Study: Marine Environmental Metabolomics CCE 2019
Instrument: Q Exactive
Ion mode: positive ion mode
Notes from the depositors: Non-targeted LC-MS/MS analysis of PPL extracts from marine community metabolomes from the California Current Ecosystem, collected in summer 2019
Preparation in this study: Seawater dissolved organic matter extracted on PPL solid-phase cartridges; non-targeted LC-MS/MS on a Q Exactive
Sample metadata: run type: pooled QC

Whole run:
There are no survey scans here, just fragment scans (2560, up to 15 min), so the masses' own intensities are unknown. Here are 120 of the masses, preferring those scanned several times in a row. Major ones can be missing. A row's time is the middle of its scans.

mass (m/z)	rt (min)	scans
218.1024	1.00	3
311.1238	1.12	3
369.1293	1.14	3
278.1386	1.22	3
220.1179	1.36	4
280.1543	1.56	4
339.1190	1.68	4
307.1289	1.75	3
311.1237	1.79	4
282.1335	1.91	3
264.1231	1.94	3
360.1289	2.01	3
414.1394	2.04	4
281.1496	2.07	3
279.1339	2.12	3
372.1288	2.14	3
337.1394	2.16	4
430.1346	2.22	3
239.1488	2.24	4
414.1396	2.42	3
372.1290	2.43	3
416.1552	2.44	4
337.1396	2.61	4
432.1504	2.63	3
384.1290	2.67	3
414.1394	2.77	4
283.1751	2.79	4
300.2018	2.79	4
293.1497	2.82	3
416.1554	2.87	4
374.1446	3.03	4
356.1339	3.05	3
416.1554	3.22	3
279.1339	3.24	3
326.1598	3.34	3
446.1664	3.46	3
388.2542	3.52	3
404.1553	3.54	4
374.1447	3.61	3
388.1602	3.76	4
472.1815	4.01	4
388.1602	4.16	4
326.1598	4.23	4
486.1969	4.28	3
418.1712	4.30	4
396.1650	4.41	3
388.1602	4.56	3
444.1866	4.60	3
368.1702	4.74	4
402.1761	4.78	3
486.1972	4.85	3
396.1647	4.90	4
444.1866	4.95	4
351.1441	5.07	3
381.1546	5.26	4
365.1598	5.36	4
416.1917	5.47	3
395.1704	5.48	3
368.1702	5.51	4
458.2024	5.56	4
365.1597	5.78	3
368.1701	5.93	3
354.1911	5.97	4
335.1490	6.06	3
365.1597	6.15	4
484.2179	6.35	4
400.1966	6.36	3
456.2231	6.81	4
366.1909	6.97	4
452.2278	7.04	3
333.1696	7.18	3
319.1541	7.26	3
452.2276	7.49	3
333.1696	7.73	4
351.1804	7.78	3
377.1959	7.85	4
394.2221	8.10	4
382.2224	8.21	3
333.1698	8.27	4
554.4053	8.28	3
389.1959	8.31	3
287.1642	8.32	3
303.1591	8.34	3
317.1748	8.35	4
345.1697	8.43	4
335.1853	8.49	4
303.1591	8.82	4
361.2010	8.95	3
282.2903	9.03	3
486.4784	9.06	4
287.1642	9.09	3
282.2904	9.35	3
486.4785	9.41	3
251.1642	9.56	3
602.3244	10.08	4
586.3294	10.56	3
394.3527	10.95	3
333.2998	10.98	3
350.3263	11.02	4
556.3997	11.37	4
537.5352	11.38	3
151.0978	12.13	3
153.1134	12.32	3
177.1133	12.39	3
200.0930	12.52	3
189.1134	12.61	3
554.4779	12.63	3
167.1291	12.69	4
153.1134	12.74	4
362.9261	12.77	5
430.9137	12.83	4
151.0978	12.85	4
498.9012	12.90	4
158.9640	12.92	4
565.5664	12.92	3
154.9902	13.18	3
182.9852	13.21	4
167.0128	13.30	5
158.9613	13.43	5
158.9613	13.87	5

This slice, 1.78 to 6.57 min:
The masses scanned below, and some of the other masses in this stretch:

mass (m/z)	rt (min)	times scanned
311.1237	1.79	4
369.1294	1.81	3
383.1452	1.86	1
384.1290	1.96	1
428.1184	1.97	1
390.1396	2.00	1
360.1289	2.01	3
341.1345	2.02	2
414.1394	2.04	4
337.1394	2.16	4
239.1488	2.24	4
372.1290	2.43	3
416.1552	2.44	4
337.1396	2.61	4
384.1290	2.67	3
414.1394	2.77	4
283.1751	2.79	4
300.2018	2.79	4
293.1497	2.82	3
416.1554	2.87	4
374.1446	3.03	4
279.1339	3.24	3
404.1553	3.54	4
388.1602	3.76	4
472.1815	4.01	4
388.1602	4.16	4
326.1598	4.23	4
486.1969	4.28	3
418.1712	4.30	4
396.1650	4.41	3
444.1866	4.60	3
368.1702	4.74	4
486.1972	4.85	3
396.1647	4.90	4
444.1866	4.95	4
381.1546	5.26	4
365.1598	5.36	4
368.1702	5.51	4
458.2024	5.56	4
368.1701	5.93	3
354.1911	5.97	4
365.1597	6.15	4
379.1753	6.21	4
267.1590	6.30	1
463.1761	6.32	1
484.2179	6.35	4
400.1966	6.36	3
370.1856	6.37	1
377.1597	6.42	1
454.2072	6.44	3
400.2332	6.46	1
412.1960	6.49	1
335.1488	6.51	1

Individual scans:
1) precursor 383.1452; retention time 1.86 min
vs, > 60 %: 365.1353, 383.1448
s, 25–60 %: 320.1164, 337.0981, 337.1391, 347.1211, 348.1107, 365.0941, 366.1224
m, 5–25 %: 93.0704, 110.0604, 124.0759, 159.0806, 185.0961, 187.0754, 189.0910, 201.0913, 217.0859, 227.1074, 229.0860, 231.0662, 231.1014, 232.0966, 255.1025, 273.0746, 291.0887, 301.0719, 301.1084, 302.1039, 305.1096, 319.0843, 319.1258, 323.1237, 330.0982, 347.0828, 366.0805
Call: Best ion formula, uncertain: C17H23N2O8+.

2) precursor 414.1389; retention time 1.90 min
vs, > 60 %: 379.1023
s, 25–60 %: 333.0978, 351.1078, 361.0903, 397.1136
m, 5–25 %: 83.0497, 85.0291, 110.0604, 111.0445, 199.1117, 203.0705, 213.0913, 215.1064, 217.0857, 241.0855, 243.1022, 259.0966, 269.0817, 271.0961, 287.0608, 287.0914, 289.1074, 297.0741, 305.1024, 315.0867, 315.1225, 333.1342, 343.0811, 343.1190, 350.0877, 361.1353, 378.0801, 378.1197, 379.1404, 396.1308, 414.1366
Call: Composition C18H24NO10+; not identified further.
Fragment ions:
  83.0497: C5H7O+
  85.0291: C4H5O2+
  111.0445: C6H7O2+
  199.1117: C14H15O+
  203.0705: C12H11O3+
  213.0913: C14H13O2+
  243.1022: C15H15O3+
  259.0966: C15H15O4+
  269.0817: C16H13O4+
  287.0914: C16H15O5+
  289.1074: C16H17O5+
  305.1024: C16H17O6+
  315.0867: C17H15O6+
  333.0978: C17H17O7+
  350.0877: C16H16NO8+
  351.1078: C17H19O8+ loss of CH5NO2
  378.1197: C18H20NO8+ loss of 2 H2O
  396.1308: C18H22NO9+ loss of H2O
  397.1136: C18H21O10+ loss of NH3
  414.1366: C18H24NO10+ (precursor)

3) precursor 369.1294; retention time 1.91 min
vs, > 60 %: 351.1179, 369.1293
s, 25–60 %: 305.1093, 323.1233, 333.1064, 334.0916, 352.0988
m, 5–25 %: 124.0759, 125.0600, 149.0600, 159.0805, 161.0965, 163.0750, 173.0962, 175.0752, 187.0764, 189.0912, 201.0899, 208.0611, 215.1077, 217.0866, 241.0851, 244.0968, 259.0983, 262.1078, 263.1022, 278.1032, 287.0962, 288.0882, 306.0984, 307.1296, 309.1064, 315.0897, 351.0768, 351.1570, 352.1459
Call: Composition C16H21N2O8+; not identified further. This scan alone may not settle the call.

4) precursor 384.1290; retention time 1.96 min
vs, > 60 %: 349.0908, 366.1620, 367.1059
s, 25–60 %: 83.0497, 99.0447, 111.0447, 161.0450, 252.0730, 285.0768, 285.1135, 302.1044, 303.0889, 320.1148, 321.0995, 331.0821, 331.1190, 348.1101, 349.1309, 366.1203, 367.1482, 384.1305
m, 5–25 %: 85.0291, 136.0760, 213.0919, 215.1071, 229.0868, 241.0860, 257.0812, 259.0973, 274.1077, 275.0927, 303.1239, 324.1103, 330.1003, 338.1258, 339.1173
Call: Composition C17H22NO9+; not identified further.
Fragment ions:
  83.0497: C5H7O+
  85.0291: C4H5O2+
  99.0447: C5H7O2+
  111.0447: C6H7O2+
  161.0450: C6H9O5+
  213.0919: C14H13O2+
  215.1071: C14H15O2+
  229.0868: C14H13O3+
  241.0860: C15H13O3+
  252.0730: C8H14NO8+
  257.0812: C15H13O4+
  259.0973: C15H15O4+
  274.1077: C15H16NO4+
  275.0927: C15H15O5+
  285.0768: C16H13O5+
  302.1044: C16H16NO5+
  320.1148: C16H18NO6+ loss of CH2O2 + H2O
  331.0821: C17H15O7+ loss of 2 H2O + NH3
  338.1258: C16H20NO7+ loss of CH2O2
  348.1101: C17H18NO7+ loss of 2 H2O
  366.1203: C17H20NO8+ loss of H2O
  384.1305: C17H22NO9+ (precursor)

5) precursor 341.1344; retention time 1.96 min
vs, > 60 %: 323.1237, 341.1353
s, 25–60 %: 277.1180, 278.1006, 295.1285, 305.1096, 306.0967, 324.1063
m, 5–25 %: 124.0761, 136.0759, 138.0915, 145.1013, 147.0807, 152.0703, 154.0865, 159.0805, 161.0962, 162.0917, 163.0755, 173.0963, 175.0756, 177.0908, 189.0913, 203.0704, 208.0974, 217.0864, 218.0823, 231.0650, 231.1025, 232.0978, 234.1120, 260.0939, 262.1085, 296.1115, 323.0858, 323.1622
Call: Composition C15H21N2O7+; not identified further.

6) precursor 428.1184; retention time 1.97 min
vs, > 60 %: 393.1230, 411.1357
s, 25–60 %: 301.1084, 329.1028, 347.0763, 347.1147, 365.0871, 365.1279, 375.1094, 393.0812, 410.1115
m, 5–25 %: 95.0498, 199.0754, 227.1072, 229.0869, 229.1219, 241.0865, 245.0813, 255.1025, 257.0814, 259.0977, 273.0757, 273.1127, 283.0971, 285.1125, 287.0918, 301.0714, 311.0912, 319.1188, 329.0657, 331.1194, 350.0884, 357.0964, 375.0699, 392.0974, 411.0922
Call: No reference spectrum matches. Formula: undetermined. Losses from the precursor: NH3 to 411.0922. Low-mass fragments fit 95.0498 C6H7O+.

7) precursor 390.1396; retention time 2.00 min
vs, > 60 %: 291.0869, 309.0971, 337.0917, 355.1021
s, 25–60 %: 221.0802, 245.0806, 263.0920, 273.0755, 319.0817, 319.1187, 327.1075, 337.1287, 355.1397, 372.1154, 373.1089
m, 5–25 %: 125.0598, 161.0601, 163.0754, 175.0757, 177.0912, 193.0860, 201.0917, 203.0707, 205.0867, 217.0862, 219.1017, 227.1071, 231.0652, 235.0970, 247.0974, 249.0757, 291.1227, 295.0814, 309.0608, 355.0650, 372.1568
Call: Ion C16H24NO10+, likely [M+NH4]+ of C16H20O10; structure open.
Fragment ions:
  125.0598: C7H9O2+
  161.0601: C10H9O2+
  163.0754: C10H11O2+
  175.0757: C11H11O2+
  177.0912: C11H13O2+
  193.0860: C11H13O3+
  201.0917: C13H13O2+
  203.0707: C12H11O3+
  205.0867: C12H13O3+
  217.0862: C13H13O3+
  219.1017: C13H15O3+
  227.1071: C15H15O2+
  231.0652: C13H11O4+
  235.0970: C13H15O4+
  247.0974: C14H15O4+
  263.0920: C14H15O5+
  291.0869: C15H15O6+
  295.0814: C14H15O7+
  309.0608: C14H13O8+
  309.0971: C15H17O7+
  319.0817: C16H15O7+
  327.1075: C15H19O8+ loss of CH5NO2

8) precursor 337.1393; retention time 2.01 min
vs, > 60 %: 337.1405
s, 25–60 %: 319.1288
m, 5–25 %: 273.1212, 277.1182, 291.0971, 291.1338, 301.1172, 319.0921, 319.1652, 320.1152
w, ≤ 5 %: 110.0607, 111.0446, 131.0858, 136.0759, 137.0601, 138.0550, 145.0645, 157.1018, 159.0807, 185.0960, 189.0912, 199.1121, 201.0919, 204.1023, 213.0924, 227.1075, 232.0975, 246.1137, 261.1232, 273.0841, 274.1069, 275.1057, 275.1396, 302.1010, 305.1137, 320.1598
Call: Best ion formula, uncertain: C16H21N2O6+.

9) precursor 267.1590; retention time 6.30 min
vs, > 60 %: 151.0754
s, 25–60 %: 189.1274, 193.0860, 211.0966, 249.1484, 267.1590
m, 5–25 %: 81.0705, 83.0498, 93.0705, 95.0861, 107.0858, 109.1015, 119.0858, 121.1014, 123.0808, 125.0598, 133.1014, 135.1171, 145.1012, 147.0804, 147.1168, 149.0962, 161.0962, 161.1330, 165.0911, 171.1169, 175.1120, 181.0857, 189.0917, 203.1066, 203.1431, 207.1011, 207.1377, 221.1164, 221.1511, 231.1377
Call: Ion C15H23O4+, likely [M+H]+ of C15H22O4; structure open.
Fragment ions:
  81.0705: C6H9+
  83.0498: C5H7O+
  93.0705: C7H9+
  95.0861: C7H11+
  107.0858: C8H11+
  109.1015: C8H13+
  119.0858: C9H11+
  121.1014: C9H13+
  123.0808: C8H11O+
  125.0598: C7H9O2+
  135.1171: C10H15+
  147.0804: C10H11O+
  147.1168: C11H15+
  149.0962: C10H13O+
  151.0754: C9H11O2+
  161.0962: C11H13O+
  161.1330: C12H17+
  165.0911: C10H13O2+
  171.1169: C13H15+
  175.1120: C12H15O+ loss of C3H8O3
  181.0857: C10H13O3+ loss of C5H10O
  189.0917: C12H13O2+
  189.1274: C13H17O+ loss of C2H6O3
  193.0860: C11H13O3+ loss of C4H10O
  203.1066: C13H15O2+
  203.1431: C14H19O+ loss of CH2O2 + H2O
  211.0966: C11H15O4+ loss of C4H8
  267.1590: C15H23O4+ (precursor)

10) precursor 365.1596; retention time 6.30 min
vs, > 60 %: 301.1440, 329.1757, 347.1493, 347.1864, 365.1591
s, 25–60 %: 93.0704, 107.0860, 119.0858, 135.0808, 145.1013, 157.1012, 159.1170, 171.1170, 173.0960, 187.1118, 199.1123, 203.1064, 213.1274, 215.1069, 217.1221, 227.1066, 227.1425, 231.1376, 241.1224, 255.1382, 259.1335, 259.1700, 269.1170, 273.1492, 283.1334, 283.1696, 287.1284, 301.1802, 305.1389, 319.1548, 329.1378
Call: Ion C19H25O7+, likely [M+H]+ of C19H24O7; structure open.
Fragment ions:
  93.0704: C7H9+
  107.0860: C8H11+
  119.0858: C9H11+
  135.0808: C9H11O+
  157.1012: C12H13+
  159.1170: C12H15+
  171.1170: C13H15+
  173.0960: C12H13O+
  187.1118: C13H15O+
  199.1123: C14H15O+
  203.1064: C13H15O2+
  213.1274: C15H17O+
  215.1069: C14H15O2+
  217.1221: C14H17O2+
  227.1066: C15H15O2+
  241.1224: C16H17O2+
  255.1382: C17H19O2+
  259.1335: C16H19O3+
  259.1700: C17H23O2+
  273.1492: C17H21O3+ loss of C2H4O4
  283.1334: C18H19O3+
  287.1284: C17H19O4+ loss of C2H6O3
  301.1440: C18H21O4+ loss of CH2O2 + H2O
  305.1389: C17H21O5+ loss of C2H4O2
  319.1548: C18H23O5+ loss of CH2O2
  347.1493: C19H23O6+ loss of H2O
  365.1591: C19H25O7+ (precursor)

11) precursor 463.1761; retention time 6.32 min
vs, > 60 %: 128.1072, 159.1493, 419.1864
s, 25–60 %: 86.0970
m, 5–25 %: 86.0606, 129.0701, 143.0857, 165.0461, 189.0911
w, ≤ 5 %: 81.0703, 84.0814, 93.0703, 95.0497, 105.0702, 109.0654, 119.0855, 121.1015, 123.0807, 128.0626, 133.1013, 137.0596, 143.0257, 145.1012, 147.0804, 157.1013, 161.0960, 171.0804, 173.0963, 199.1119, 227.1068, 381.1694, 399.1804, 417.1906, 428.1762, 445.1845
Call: Best ion formula, uncertain: C21H33Cl2N2O5+.
Fragment ions:
  86.0606: C4H8NO+
  86.0970: C5H12N+
  119.0855: C9H11+
  128.1072: C7H14NO+
  129.0701: C10H9+
  143.0857: C11H11+
  147.0804: C10H11O+
  159.1493: C8H19N2O+
  161.0960: C11H13O+
  189.0911: C12H13O2+
  419.1864: C20H33Cl2N2O3+ loss of CO2

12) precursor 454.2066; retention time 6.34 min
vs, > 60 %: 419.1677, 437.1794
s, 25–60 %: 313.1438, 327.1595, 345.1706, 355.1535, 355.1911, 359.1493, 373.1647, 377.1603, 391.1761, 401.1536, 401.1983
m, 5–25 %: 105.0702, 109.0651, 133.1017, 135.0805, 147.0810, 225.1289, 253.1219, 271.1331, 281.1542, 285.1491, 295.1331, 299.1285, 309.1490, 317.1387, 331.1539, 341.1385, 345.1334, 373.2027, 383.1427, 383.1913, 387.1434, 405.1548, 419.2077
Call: Ion C22H32NO9+, likely [M+NH4]+ of C22H28O9; structure open.
Fragment ions:
  105.0702: C8H9+
  109.0651: C7H9O+
  135.0805: C9H11O+
  147.0810: C10H11O+
  225.1289: C16H17O+
  271.1331: C17H19O3+
  281.1542: C19H21O2+
  285.1491: C18H21O3+
  295.1331: C19H19O3+
  309.1490: C20H21O3+
  313.1438: C19H21O4+
  317.1387: C18H21O5+
  327.1595: C20H23O4+
  341.1385: C20H21O5+
  345.1334: C19H21O6+
  345.1706: C20H25O5+
  359.1493: C20H23O6+
  373.1647: C21H25O6+
  377.1603: C20H25O7+ loss of C2H7NO2
  391.1761: C21H27O7+ loss of CH5NO2
  405.1548: C21H25O8+

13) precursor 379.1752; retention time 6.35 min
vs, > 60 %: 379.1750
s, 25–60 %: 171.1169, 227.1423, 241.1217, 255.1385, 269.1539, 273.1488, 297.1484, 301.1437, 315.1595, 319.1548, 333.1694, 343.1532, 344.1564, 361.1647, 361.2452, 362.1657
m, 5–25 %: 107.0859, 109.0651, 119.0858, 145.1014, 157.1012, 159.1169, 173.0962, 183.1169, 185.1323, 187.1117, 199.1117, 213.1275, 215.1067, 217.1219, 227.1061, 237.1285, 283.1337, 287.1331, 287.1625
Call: Ion C20H27O7+, likely [M+H]+ of C20H26O7; structure open.
Fragment ions:
  107.0859: C8H11+
  109.0651: C7H9O+
  119.0858: C9H11+
  157.1012: C12H13+
  159.1169: C12H15+
  171.1169: C13H15+
  173.0962: C12H13O+
  183.1169: C14H15+
  185.1323: C14H17+
  187.1117: C13H15O+
  199.1117: C14H15O+
  213.1275: C15H17O+
  215.1067: C14H15O2+
  237.1285: C17H17O+
  255.1385: C17H19O2+
  269.1539: C18H21O2+
  273.1488: C17H21O3+
  283.1337: C18H19O3+
  301.1437: C18H21O4+ loss of C2H6O3
  315.1595: C19H23O4+ loss of CH2O2 + H2O
  319.1548: C18H23O5+ loss of C2H4O2
  361.1647: C20H25O6+ loss of H2O
  379.1750: C20H27O7+ (precursor)

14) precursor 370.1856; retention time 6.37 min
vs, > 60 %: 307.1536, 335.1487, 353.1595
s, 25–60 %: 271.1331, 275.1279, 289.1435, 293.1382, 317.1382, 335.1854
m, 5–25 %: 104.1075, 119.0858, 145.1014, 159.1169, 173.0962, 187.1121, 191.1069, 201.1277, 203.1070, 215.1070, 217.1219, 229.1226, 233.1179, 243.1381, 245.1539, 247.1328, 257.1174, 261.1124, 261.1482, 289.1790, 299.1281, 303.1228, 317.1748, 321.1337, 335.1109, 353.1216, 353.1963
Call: Ion C18H28NO7+, likely [M+NH4]+ of C18H24O7; structure open.

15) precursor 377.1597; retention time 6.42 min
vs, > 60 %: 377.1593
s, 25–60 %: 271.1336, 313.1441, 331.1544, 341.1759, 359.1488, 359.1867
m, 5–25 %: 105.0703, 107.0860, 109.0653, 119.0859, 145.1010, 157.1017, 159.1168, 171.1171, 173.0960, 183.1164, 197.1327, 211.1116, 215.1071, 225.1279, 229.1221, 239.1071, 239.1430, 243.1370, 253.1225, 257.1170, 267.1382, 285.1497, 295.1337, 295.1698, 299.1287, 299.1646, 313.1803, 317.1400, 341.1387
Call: Composition C20H25O7+; not identified further.
Fragment ions:
  105.0703: C8H9+
  107.0860: C8H11+
  109.0653: C7H9O+
  119.0859: C9H11+
  157.1017: C12H13+
  159.1168: C12H15+
  171.1171: C13H15+
  173.0960: C12H13O+
  197.1327: C15H17+
  211.1116: C15H15O+
  215.1071: C14H15O2+
  225.1279: C16H17O+
  239.1071: C16H15O2+
  239.1430: C17H19O+
  253.1225: C17H17O2+
  267.1382: C18H19O2+
  271.1336: C17H19O3+
  285.1497: C18H21O3+ loss of C2H4O4
  295.1337: C19H19O3+
  299.1287: C18H19O4+ loss of C2H6O3
  299.1646: C19H23O3+ loss of CH2O4
  313.1441: C19H21O4+ loss of CH2O2 + H2O
  317.1400: C18H21O5+ loss of C2H4O2
  331.1544: C19H23O5+ loss of CH2O2
  341.1387: C20H21O5+ loss of 2 H2O
  377.1593: C20H25O7+ (precursor)

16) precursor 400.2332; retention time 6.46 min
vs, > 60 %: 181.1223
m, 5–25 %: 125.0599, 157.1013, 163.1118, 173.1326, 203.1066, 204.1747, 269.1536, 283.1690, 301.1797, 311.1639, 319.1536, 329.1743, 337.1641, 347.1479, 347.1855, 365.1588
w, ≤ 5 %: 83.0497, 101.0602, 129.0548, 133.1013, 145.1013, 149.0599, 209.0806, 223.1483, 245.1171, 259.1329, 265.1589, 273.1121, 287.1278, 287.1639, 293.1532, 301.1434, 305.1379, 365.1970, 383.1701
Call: Ion C20H34NO7+, likely [M+NH4]+ of C20H30O7; structure open. This scan alone may not settle the call.
Fragment ions:
  125.0599: C7H9O2+
  157.1013: C12H13+
  163.1118: C11H15O+
  173.1326: C13H17+
  181.1223: C11H17O2+
  203.1066: C13H15O2+
  204.1747: C14H22N+
  265.1589: C19H21O+
  269.1536: C18H21O2+
  347.1855: C20H27O5+ loss of 2 H2O + NH3

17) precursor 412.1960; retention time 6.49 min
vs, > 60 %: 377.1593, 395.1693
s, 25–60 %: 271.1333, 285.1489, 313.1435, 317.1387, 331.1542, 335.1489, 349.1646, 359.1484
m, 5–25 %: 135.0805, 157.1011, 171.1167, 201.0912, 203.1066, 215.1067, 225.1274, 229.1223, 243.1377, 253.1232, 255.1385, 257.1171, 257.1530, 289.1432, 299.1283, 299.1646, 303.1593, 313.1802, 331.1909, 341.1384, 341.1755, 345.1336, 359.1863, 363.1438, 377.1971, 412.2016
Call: Ion C20H30NO8+, likely [M+NH4]+ of C20H26O8; structure open.
Fragment ions:
  135.0805: C9H11O+
  157.1011: C12H13+
  171.1167: C13H15+
  201.0912: C13H13O2+
  203.1066: C13H15O2+
  215.1067: C14H15O2+
  225.1274: C16H17O+
  229.1223: C15H17O2+
  253.1232: C17H17O2+
  255.1385: C17H19O2+
  271.1333: C17H19O3+
  285.1489: C18H21O3+
  299.1283: C18H19O4+
  299.1646: C19H23O3+
  303.1593: C18H23O4+
  313.1435: C19H21O4+
  317.1387: C18H21O5+
  331.1542: C19H23O5+
  341.1384: C20H21O5+
  345.1336: C19H21O6+
  349.1646: C19H25O6+ loss of CH5NO2
  412.2016: C20H30NO8+ (precursor)

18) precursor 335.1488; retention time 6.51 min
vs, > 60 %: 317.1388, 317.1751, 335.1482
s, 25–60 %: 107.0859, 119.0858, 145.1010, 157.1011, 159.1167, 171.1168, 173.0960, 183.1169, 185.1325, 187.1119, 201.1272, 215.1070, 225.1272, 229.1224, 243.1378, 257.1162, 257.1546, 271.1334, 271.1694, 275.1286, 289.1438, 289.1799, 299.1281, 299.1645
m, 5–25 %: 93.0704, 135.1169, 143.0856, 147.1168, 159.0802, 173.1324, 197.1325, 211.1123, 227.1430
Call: Ion C18H23O6+, likely [M+H]+ of C18H22O6; structure open.
Fragment ions:
  93.0704: C7H9+
  107.0859: C8H11+
  119.0858: C9H11+
  135.1169: C10H15+
  143.0856: C11H11+
  147.1168: C11H15+
  157.1011: C12H13+
  159.0802: C11H11O+
  159.1167: C12H15+
  171.1168: C13H15+
  173.0960: C12H13O+
  173.1324: C13H17+
  183.1169: C14H15+
  185.1325: C14H17+
  187.1119: C13H15O+
  197.1325: C15H17+
  201.1272: C14H17O+
  211.1123: C15H15O+
  215.1070: C14H15O2+
  227.1430: C16H19O+
  229.1224: C15H17O2+
  257.1546: C17H21O2+ loss of CH2O4
  271.1334: C17H19O3+ loss of CH2O2 + H2O
  275.1286: C16H19O4+ loss of C2H4O2
  289.1438: C17H21O4+ loss of CH2O2
  299.1281: C18H19O4+ loss of 2 H2O
  317.1388: C18H21O5+ loss of H2O
  335.1482: C18H23O6+ (precursor)

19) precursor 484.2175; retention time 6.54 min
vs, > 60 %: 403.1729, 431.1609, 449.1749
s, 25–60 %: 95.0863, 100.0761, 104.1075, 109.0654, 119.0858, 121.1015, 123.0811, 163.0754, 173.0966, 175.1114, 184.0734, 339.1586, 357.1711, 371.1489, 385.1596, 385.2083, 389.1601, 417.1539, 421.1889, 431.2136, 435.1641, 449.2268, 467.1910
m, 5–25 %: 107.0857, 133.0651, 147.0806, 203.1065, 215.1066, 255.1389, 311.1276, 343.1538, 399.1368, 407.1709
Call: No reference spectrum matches. Formula: undetermined. Low-mass fragments fit 123.0811 C8H11O+, 121.1015 C9H13+, 119.0858 C9H11+, 109.0654 C7H9O+, 107.0857 C8H11+, 104.1075 C5H14NO+, 100.0761 C5H10NO+, 95.0863 C7H11+. Possible markers: 104.1075 (choline).

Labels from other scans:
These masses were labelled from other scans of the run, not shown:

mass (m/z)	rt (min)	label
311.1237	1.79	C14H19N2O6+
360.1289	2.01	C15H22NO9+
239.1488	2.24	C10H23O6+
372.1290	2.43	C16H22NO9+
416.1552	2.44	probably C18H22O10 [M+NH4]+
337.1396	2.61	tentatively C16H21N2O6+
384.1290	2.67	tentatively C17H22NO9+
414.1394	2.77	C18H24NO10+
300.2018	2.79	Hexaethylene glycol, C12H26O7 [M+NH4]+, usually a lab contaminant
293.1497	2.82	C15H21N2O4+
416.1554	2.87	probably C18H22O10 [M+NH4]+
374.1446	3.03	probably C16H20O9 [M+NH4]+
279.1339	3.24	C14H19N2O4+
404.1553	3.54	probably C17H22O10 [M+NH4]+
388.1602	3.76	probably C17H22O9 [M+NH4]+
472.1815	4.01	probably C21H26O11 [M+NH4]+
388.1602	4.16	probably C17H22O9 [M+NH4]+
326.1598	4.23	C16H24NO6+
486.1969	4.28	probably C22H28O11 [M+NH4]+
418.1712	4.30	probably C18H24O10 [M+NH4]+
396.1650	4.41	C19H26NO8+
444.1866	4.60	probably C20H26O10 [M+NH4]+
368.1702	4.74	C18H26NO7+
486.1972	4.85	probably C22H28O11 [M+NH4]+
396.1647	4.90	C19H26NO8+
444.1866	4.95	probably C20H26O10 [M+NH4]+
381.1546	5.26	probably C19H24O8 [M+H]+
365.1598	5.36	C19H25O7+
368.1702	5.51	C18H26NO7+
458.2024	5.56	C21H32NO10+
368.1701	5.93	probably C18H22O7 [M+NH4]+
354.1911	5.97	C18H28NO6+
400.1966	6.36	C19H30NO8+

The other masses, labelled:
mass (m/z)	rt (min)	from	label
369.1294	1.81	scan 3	probably C16H21N2O8+
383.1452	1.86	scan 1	tentatively C17H23N2O8+
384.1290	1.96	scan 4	C17H22NO9+
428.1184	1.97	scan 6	unassigned
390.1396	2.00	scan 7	probably C16H20O10 [M+NH4]+
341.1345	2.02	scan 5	probably C15H21N2O7+
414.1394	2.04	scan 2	C18H24NO10+
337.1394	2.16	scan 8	tentatively C16H21N2O6+
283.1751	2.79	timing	probably [M+H]+ of the molecule that gives 300.2018 (Hexaethylene glycol), usually a lab contaminant
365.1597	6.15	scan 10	probably C19H24O7 [M+H]+
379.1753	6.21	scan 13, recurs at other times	probably C20H26O7 [M+H]+ (perhaps background, or a peak's tail)
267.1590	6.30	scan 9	probably C15H22O4 [M+H]+
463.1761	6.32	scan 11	tentatively C21H33Cl2N2O5+
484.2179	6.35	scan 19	unassigned
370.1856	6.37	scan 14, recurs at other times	probably C18H24O7 [M+NH4]+ (perhaps background, or a peak's tail)
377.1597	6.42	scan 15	C20H25O7+
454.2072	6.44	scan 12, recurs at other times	probably C22H28O9 [M+NH4]+ (perhaps background, or a peak's tail)
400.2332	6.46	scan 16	probably C20H30O7 [M+NH4]+
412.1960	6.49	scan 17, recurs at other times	probably C20H26O8 [M+NH4]+ (perhaps background, or a peak's tail)
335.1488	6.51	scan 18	probably C18H22O6 [M+H]+

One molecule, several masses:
- At 2.79 min, 2 masses probably come from one molecule, Hexaethylene glycol (C12H26O7), usually a lab contaminant: 300.2018 [M+NH4]+ and 283.1751 [M+H]+.